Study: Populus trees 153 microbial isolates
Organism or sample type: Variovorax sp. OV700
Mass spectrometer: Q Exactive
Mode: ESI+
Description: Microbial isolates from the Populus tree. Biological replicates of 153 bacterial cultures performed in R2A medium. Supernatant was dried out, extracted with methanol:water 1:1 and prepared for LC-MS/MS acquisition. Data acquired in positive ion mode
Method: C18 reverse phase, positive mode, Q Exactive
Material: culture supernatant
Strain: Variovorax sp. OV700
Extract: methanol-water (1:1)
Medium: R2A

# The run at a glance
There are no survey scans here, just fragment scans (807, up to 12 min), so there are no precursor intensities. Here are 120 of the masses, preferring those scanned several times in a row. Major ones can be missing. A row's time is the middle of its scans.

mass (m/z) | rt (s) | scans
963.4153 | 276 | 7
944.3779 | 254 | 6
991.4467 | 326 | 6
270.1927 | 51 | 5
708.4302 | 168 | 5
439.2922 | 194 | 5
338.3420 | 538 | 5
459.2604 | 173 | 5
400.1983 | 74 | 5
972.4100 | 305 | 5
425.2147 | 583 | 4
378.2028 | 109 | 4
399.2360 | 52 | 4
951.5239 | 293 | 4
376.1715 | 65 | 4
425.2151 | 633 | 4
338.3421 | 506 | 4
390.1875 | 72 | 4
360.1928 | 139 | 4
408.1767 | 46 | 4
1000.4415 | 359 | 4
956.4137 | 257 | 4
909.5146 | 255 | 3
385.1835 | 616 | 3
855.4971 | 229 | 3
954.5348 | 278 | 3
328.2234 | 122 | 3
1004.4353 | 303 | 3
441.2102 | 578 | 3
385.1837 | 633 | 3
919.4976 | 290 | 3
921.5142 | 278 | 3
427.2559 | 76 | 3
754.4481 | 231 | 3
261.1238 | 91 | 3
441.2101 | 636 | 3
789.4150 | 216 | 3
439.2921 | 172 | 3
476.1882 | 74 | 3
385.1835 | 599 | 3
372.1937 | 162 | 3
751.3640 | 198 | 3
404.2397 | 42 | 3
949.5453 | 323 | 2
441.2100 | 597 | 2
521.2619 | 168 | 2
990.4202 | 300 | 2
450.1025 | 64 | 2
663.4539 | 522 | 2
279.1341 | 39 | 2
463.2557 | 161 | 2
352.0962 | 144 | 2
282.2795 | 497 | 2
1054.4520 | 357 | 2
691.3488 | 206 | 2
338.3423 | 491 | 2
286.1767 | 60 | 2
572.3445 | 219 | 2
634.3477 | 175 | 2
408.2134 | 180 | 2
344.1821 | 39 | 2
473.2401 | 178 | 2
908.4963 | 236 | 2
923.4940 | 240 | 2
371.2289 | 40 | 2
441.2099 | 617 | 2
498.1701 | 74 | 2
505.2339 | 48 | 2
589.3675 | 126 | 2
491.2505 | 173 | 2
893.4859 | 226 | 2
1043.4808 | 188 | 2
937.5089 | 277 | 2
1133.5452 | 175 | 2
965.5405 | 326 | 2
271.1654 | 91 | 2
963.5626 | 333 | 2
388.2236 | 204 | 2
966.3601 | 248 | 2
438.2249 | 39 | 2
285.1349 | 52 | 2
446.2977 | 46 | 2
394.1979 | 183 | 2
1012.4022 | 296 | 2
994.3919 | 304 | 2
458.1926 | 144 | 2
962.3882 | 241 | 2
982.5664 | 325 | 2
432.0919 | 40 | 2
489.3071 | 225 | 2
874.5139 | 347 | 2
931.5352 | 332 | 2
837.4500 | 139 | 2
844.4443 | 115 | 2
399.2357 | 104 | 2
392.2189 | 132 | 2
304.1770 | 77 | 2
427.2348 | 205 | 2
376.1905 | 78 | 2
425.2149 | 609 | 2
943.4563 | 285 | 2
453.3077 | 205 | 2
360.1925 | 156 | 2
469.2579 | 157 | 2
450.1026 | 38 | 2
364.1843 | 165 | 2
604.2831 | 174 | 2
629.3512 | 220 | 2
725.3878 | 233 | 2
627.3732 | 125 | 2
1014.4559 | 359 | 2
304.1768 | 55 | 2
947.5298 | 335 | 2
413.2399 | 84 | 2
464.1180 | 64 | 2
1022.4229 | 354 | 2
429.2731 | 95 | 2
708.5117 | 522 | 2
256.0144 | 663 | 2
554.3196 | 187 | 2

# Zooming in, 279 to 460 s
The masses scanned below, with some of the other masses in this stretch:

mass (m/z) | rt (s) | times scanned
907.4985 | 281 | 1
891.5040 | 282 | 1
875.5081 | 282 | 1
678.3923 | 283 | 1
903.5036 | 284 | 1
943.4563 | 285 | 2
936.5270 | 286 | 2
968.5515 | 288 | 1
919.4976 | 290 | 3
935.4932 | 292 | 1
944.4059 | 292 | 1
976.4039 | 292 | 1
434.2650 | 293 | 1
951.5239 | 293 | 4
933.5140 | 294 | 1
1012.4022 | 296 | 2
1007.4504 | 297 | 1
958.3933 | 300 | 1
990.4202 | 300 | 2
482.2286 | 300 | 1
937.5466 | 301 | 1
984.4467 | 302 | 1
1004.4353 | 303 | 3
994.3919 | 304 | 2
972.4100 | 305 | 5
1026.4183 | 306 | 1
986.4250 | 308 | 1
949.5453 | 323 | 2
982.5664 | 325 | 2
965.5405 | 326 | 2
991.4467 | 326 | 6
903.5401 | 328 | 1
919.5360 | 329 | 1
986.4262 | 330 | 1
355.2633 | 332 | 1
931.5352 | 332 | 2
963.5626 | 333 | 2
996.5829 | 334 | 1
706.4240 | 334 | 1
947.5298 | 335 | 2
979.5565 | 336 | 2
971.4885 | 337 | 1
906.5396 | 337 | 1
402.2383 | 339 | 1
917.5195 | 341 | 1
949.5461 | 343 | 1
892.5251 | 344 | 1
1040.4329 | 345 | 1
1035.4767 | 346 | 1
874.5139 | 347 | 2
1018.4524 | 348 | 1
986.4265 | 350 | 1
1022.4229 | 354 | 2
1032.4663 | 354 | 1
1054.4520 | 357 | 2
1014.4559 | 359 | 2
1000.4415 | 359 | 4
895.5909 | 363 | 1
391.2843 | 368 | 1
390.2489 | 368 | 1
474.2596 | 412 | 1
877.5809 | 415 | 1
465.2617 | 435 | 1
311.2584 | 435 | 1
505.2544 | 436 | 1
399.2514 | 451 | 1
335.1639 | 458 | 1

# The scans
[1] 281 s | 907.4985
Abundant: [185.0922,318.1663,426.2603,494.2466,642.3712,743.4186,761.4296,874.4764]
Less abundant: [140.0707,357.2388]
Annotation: Fragments with one fitting formula: 140.0707 C7H10NO2+.

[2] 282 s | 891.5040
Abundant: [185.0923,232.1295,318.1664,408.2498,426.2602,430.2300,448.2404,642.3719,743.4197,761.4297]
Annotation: No annotation.

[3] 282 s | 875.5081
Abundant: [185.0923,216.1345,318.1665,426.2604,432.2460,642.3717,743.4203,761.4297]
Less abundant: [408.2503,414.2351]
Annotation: Unknown.

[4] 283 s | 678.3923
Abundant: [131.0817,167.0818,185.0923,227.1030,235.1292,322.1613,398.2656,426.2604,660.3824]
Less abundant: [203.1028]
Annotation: Precursor loses H2O to 660.3824. Candidate ion formulas, none certain: C33H57N3NaO10+ 0.67; C30H56N5O12+ 0.33. Top candidate: [M+Na]+ of C33H57N3O10. If C33H57N3NaO10+: fragment formulas: 660.3824 C33H55N3NaO9+, 322.1613 C12H24N3O7+, 235.1292 C9H19N2O5+, 227.1030 C10H15N2O4+, 203.1028 C8H15N2O4+, 185.0923 C8H13N2O3+, 167.0818 C8H11N2O2+, 131.0817 C5H11N2O2+.

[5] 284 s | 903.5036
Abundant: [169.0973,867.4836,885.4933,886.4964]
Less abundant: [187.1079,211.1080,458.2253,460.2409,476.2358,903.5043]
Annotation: Precursor loses H2O to 885.4933, 2 H2O to 867.4836. Fragments with one fitting formula: 169.0973 C8H13N2O2+.

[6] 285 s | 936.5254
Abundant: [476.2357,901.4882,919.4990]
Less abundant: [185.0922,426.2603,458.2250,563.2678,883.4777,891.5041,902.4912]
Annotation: Ion formula probably C56H74NO11+.
Fragment ions:
  426.2603 = C23H38O7+•
  458.2250 = C33H30O2+•
  476.2357 = C33H32O3+•
  563.2678 = C36H37NO5+•
  883.4777 = C56H67O9+ loss of 2 H2O + NH3
  891.5041 = C55H71O10+ loss of CH3NO
  901.4882 = C56H69O10+ loss of H2O + NH3
  919.4990 = C56H71O11+ loss of NH3

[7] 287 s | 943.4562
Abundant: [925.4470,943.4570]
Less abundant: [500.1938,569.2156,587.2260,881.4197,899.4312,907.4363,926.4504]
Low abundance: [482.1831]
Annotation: Precursor loses H2O to 925.4470, 2 H2O to 907.4363.

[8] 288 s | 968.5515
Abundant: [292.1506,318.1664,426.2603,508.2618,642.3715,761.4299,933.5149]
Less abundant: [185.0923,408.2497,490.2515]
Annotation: Precursor loses H2O + NH3 to 933.5149.

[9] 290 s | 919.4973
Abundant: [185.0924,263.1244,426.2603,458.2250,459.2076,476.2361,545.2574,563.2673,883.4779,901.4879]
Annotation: Ion formula probably C40H71N8O16+. Another ion of the same compound would help confirm this.
Fragment ions:
  185.0924 = C8H13N2O3+
  883.4779 = C40H67N8O14+ loss of 2 H2O
  901.4879 = C40H69N8O15+ loss of H2O

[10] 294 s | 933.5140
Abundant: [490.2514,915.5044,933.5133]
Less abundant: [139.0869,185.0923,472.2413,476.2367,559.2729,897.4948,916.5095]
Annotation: Precursor loses H2O to 915.5044, 2 H2O to 897.4948. Fragments with one fitting formula: 139.0869 C7H11N2O+.

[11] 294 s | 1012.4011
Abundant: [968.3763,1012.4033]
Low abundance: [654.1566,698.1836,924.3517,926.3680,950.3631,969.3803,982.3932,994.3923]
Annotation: Precursor loses H2O to 994.3923, CH2O to 982.3932.

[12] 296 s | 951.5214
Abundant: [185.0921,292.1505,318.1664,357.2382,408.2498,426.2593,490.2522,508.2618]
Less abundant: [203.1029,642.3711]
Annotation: Ion formula probably C41H75N8O17+.
Fragment ions:
  185.0921 = C8H13N2O3+
  203.1029 = C8H15N2O4+
  292.1505 = C11H22N3O6+
  357.2382 = C18H33N2O5+
  426.2593 = C21H36N3O6+

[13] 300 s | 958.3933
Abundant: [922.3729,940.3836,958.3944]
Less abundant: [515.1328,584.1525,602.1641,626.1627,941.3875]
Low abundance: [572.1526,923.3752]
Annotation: Precursor loses H2O to 940.3836, 2 H2O to 922.3729.

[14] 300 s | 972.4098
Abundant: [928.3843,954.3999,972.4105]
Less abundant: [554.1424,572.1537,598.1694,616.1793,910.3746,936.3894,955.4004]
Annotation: Precursor loses H2O to 954.3999, 2 H2O to 936.3894.

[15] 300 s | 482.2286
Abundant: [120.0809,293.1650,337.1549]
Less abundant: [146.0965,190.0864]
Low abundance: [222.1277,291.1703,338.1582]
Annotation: Likely formula C26H31N3O6 ([M+H]+, ion C26H32N3O6+).
Fragment ions:
  146.0965 = C10H12N+
  190.0864 = C11H12NO2+
  222.1277 = C16H16N+
  291.1703 = C16H23N2O3+
  293.1650 = C19H21N2O+
  337.1549 = C20H21N2O3+

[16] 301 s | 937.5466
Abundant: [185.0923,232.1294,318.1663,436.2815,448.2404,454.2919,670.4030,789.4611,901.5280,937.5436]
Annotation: Precursor loses 2 H2O to 901.5280.

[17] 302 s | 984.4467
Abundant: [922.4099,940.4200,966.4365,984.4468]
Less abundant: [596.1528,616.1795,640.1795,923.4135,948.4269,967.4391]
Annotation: Precursor loses H2O to 966.4365, 2 H2O to 948.4269.

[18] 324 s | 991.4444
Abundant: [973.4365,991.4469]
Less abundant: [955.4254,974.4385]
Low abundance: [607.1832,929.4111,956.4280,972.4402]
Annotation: Precursor loses H2O to 973.4365, 2 H2O to 955.4254.

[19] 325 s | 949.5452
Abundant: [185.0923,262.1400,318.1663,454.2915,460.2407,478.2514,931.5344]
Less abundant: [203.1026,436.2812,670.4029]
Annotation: Likely formula C42H76N8O16 ([M+H]+, ion C42H77N8O16+).
Fragment ions:
  185.0923 = C8H13N2O3+
  203.1026 = C8H15N2O4+
  262.1400 = C10H20N3O5+
  931.5344 = C42H75N8O15+ loss of H2O

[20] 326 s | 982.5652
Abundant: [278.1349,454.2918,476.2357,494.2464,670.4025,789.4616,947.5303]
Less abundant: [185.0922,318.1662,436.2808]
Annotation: Precursor loses H2O + NH3 to 947.5303.

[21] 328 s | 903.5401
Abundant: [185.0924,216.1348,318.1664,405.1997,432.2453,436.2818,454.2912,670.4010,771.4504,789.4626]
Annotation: No confident match or formula.

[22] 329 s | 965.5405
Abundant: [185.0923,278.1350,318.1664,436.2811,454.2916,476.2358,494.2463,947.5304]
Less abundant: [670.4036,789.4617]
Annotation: Precursor loses H2O to 947.5304.

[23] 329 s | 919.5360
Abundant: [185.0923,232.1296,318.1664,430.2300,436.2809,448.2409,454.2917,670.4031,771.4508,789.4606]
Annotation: No annotation.

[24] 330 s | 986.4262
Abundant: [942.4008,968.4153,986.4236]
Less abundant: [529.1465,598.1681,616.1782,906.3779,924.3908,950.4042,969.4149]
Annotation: Precursor loses H2O to 968.4153, 2 H2O to 950.4042.

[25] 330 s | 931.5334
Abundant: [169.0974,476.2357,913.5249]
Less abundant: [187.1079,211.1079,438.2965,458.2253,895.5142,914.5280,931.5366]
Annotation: Ion formula probably C42H75N8O15+. Another ion of the same compound would help confirm this.
Fragment ions:
  169.0974 = C8H13N2O2+
  187.1079 = C8H15N2O3+
  211.1079 = C10H15N2O3+
  895.5142 = C42H71N8O13+ loss of 2 H2O
  913.5249 = C42H73N8O14+ loss of H2O
  931.5366 = C42H75N8O15+ precursor

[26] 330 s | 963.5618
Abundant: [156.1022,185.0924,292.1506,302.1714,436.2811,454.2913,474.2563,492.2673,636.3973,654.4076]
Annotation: Fragments with one fitting formula: 156.1022 C8H14NO2+.

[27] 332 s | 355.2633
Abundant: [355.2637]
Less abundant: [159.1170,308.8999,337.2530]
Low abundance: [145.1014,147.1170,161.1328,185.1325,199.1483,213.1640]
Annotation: Likely formula C24H38O4 ([M+H-2H2O]+, ion C24H35O2+).
Fragment ions:
  145.1014 = C11H13+
  147.1170 = C11H15+
  159.1170 = C12H15+
  161.1328 = C12H17+
  185.1325 = C14H17+
  199.1483 = C15H19+
  213.1640 = C16H21+
  337.2530 = C24H33O+ loss of H2O
  355.2637 = C24H35O2+ precursor

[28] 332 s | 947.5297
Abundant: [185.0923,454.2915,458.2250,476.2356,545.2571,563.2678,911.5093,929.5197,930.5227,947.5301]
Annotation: Ion formula probably C43H71N12O12+. Another ion of the same compound would help confirm this.
Fragment ions:
  185.0923 = C8H13N2O3+
  911.5093 = C43H67N12O10+ loss of 2 H2O
  929.5197 = C43H69N12O11+ loss of H2O
  947.5301 = C43H71N12O12+ precursor

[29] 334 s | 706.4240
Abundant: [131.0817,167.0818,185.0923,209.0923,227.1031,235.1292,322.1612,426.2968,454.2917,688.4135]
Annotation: Precursor loses H2O to 688.4135. Candidate ion formulas, none certain: C35H61N3NaO10+ 0.73; C32H60N5O12+ 0.26. Top candidate: [M+Na]+ of C35H61N3O10. If C35H61N3NaO10+: assigned ions: 688.4135 C35H59N3NaO9+, 322.1612 C12H24N3O7+, 235.1292 C9H19N2O5+, 227.1031 C10H15N2O4+, 209.0923 C10H13N2O3+, 185.0923 C8H13N2O3+, 167.0818 C8H11N2O2+, 131.0817 C5H11N2O2+.

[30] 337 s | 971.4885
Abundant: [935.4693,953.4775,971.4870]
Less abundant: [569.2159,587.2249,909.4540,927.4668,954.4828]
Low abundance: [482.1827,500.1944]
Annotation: Precursor loses H2O to 953.4775, 2 H2O to 935.4693.

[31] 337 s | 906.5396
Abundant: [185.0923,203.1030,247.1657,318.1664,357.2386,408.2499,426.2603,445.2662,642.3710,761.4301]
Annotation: Unknown.

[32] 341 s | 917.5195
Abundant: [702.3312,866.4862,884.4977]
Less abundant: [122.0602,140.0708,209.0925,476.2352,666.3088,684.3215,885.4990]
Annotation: Fragments with one fitting formula: 140.0708 C7H10NO2+, 122.0602 C7H8NO+.

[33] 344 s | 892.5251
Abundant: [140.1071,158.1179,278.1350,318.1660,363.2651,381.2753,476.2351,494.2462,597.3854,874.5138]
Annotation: Precursor loses H2O to 874.5138. Fragments with one fitting formula: 158.1179 C8H16NO2+, 140.1071 C8H14NO+.

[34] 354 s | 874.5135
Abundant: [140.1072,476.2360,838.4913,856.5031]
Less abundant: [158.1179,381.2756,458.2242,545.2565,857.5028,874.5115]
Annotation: Precursor loses H2O to 856.5031, 2 H2O to 838.4913. Fragments with one fitting formula: 158.1179 C8H16NO2+, 140.1072 C8H14NO+.

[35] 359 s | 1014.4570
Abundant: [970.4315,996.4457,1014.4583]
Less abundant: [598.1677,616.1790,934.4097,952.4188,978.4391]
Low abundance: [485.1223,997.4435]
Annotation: Precursor loses H2O to 996.4457, 2 H2O to 978.4391.

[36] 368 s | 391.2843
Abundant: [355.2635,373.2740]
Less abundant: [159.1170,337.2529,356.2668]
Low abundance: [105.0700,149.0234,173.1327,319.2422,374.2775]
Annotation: The ion is C24H39O4+. Class: Steroids and steroid derivatives.
Fragment ions:
  105.0700 = C8H9+
  149.0234 = C8H5O3+
  159.1170 = C12H15+
  173.1327 = C13H17+
  319.2422 = C24H31+
  337.2529 = C24H33O+ loss of 3 H2O
  355.2635 = C24H35O2+ loss of 2 H2O
  373.2740 = C24H37O3+ loss of H2O

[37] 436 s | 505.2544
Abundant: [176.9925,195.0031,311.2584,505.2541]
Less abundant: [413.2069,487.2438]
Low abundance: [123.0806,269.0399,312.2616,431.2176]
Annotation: Lipid LPG 16:1 (C22H43O9P, [M+Na]+); chains and positions are not fixed.
Fragment ions:
  123.0806 = C8H11O+
  176.9925 = C3H7NaO5P+
  195.0031 = C3H9NaO6P+
  311.2584 = C19H35O3+
  413.2069 = C19H35NaO6P+ loss of C3H8O3
  431.2176 = C19H37NaO7P+ loss of C3H6O2
  487.2438 = C22H41NaO8P+ loss of H2O
  505.2541 = C22H43NaO9P+ precursor

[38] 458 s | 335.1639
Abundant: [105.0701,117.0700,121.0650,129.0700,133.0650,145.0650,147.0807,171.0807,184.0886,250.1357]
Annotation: Ion formula probably C22H23O3+.
Fragment ions:
  105.0701 = C8H9+
  117.0700 = C9H9+
  121.0650 = C8H9O+
  129.0700 = C10H9+
  133.0650 = C9H9O+
  145.0650 = C10H9O+
  147.0807 = C10H11O+
  171.0807 = C12H11O+
  184.0886 = C13H12O+•
  250.1357 = C18H18O+•

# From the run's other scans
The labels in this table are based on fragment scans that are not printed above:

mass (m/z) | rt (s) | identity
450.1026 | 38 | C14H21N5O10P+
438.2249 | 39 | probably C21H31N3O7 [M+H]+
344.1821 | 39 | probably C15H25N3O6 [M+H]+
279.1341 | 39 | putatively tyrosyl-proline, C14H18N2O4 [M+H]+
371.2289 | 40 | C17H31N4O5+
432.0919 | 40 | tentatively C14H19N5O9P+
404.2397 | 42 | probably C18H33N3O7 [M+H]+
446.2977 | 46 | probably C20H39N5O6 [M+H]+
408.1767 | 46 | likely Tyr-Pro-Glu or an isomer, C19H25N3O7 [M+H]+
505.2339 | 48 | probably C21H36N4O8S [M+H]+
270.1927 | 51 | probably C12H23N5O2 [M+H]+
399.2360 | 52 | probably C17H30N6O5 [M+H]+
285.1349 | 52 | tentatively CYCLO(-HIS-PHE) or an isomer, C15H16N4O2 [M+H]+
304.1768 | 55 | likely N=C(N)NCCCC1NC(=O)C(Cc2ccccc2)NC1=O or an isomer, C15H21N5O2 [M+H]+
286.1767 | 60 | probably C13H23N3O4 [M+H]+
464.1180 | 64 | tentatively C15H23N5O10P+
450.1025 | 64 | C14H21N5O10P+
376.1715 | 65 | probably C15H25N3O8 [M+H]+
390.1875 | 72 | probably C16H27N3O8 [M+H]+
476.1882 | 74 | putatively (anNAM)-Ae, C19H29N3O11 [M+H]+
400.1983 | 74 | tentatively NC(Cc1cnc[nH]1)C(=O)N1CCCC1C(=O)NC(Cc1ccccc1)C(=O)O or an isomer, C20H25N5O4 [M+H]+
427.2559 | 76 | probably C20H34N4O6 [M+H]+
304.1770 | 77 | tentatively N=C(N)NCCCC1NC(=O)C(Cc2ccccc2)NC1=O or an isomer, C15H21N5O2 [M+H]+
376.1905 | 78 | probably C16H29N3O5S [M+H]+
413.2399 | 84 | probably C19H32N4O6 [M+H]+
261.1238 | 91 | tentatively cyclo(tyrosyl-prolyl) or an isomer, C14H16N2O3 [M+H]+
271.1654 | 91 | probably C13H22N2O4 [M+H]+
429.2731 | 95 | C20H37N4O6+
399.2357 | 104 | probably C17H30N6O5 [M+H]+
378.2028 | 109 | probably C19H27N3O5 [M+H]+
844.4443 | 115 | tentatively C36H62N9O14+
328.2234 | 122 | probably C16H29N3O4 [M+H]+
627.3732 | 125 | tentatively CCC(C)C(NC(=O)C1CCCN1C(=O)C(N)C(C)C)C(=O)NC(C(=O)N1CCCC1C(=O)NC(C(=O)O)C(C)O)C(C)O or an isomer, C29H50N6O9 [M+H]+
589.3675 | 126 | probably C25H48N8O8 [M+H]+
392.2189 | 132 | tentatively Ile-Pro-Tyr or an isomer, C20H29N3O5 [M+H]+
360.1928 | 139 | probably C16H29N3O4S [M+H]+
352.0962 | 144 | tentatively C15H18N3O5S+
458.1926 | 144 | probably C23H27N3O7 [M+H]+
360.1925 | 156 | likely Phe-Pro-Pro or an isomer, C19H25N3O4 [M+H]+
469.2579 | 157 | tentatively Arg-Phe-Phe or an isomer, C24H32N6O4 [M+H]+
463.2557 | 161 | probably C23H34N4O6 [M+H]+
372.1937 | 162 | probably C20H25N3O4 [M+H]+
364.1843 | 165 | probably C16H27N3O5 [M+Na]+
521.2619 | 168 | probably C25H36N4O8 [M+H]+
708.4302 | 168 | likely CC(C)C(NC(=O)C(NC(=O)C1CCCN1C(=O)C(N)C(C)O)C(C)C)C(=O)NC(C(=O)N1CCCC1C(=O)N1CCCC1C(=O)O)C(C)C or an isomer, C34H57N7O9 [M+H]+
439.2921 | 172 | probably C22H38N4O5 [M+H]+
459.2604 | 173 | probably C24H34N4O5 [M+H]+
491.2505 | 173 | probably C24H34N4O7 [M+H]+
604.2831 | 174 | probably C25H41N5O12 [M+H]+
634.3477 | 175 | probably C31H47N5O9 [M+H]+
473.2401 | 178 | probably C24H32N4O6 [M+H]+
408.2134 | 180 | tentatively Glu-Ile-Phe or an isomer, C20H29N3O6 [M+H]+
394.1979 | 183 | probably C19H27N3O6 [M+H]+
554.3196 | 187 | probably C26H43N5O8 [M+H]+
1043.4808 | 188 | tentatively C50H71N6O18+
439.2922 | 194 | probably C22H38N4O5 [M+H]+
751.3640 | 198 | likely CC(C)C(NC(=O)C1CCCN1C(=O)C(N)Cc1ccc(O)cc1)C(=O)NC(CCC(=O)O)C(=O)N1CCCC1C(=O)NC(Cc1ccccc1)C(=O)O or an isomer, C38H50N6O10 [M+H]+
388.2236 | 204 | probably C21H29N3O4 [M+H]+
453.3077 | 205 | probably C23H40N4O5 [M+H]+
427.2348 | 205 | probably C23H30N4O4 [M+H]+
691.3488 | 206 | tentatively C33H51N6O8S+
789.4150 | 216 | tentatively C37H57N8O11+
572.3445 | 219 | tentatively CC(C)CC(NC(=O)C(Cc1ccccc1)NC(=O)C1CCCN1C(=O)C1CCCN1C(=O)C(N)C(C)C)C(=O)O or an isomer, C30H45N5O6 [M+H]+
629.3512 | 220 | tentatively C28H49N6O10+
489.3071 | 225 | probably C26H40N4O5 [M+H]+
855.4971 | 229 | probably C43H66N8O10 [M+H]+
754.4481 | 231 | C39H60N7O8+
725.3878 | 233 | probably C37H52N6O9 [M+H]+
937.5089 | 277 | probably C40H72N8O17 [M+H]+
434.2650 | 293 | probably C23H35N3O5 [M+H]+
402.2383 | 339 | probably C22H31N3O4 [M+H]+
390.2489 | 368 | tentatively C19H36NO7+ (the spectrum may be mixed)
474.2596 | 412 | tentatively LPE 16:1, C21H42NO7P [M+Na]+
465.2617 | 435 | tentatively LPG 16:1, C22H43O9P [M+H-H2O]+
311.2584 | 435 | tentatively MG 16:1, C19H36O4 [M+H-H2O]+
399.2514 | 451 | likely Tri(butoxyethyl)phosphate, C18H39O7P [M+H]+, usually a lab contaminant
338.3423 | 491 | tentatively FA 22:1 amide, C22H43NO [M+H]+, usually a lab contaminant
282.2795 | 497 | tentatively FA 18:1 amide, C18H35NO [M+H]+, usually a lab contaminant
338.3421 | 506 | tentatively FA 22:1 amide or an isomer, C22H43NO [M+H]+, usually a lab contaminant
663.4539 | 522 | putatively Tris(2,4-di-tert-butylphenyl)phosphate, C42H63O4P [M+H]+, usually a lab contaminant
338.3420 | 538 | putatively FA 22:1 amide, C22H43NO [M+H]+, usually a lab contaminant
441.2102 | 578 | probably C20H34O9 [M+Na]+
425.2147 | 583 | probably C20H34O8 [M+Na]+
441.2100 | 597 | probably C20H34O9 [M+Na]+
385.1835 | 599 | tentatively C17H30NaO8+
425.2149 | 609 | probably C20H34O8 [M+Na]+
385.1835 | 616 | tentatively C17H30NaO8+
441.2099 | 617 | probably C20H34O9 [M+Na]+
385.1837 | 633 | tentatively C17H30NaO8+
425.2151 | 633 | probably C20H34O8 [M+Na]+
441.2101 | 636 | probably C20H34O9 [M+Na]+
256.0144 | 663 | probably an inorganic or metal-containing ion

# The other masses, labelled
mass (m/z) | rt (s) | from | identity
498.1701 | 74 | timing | probably [M+Na]+ of the molecule that gives 476.1882 (putatively (anNAM)-Ae)
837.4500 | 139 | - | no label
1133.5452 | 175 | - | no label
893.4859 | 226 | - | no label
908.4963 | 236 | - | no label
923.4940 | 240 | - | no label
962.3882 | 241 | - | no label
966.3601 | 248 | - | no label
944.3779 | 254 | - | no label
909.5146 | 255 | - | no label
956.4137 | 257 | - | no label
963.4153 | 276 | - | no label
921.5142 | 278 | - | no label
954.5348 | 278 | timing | probably [M+NH4]+ of the molecule that gives 937.5089 (C40H72N8O17)
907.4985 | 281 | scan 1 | no label
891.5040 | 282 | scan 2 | no label
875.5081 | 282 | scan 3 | no label
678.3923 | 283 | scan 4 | no label
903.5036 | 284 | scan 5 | no label
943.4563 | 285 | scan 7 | no label
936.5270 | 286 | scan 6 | tentatively C56H74NO11+
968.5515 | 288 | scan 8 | no label
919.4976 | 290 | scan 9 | tentatively C40H71N8O16+
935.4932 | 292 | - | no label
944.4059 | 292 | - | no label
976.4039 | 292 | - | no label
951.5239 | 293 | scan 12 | tentatively C41H75N8O17+
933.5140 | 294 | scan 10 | no label
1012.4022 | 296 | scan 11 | no label
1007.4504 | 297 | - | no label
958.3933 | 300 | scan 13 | no label
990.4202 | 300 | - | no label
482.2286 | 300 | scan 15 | probably C26H31N3O6 [M+H]+
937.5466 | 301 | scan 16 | no label
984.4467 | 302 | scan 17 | no label
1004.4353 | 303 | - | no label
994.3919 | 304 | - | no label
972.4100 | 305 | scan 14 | no label
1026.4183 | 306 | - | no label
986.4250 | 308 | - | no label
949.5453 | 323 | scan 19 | probably C42H76N8O16 [M+H]+
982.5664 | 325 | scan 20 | no label
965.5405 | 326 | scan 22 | no label
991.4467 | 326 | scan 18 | no label
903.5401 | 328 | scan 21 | no label
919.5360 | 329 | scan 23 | no label
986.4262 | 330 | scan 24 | no label
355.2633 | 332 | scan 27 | probably C24H38O4 [M+H-2H2O]+
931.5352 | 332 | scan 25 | tentatively C42H75N8O15+
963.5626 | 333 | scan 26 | no label
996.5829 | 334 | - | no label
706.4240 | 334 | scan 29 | no label
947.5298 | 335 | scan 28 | tentatively C43H71N12O12+
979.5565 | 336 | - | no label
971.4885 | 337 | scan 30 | no label
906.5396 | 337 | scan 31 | no label
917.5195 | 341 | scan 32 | no label
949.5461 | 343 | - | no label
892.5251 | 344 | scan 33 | no label
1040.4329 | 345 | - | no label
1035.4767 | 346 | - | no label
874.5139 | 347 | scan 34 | no label
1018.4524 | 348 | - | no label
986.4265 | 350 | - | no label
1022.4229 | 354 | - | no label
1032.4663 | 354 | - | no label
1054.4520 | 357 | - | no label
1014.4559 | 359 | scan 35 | no label
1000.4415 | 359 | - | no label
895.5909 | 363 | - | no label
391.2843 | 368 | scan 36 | C24H39O4+
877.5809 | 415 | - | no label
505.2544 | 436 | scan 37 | LPG 16:1, C22H43O9P [M+Na]+
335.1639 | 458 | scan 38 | tentatively C22H23O3+
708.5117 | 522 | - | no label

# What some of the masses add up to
- At 74 s, 2 masses probably come from one molecule, putatively (anNAM)-Ae (C19H29N3O11): 476.1882 [M+H]+ and 498.1701 [M+Na]+.
- At 277 s, 2 masses probably come from one molecule, C40H72N8O17: 937.5089 [M+H]+ and 954.5348 [M+NH4]+.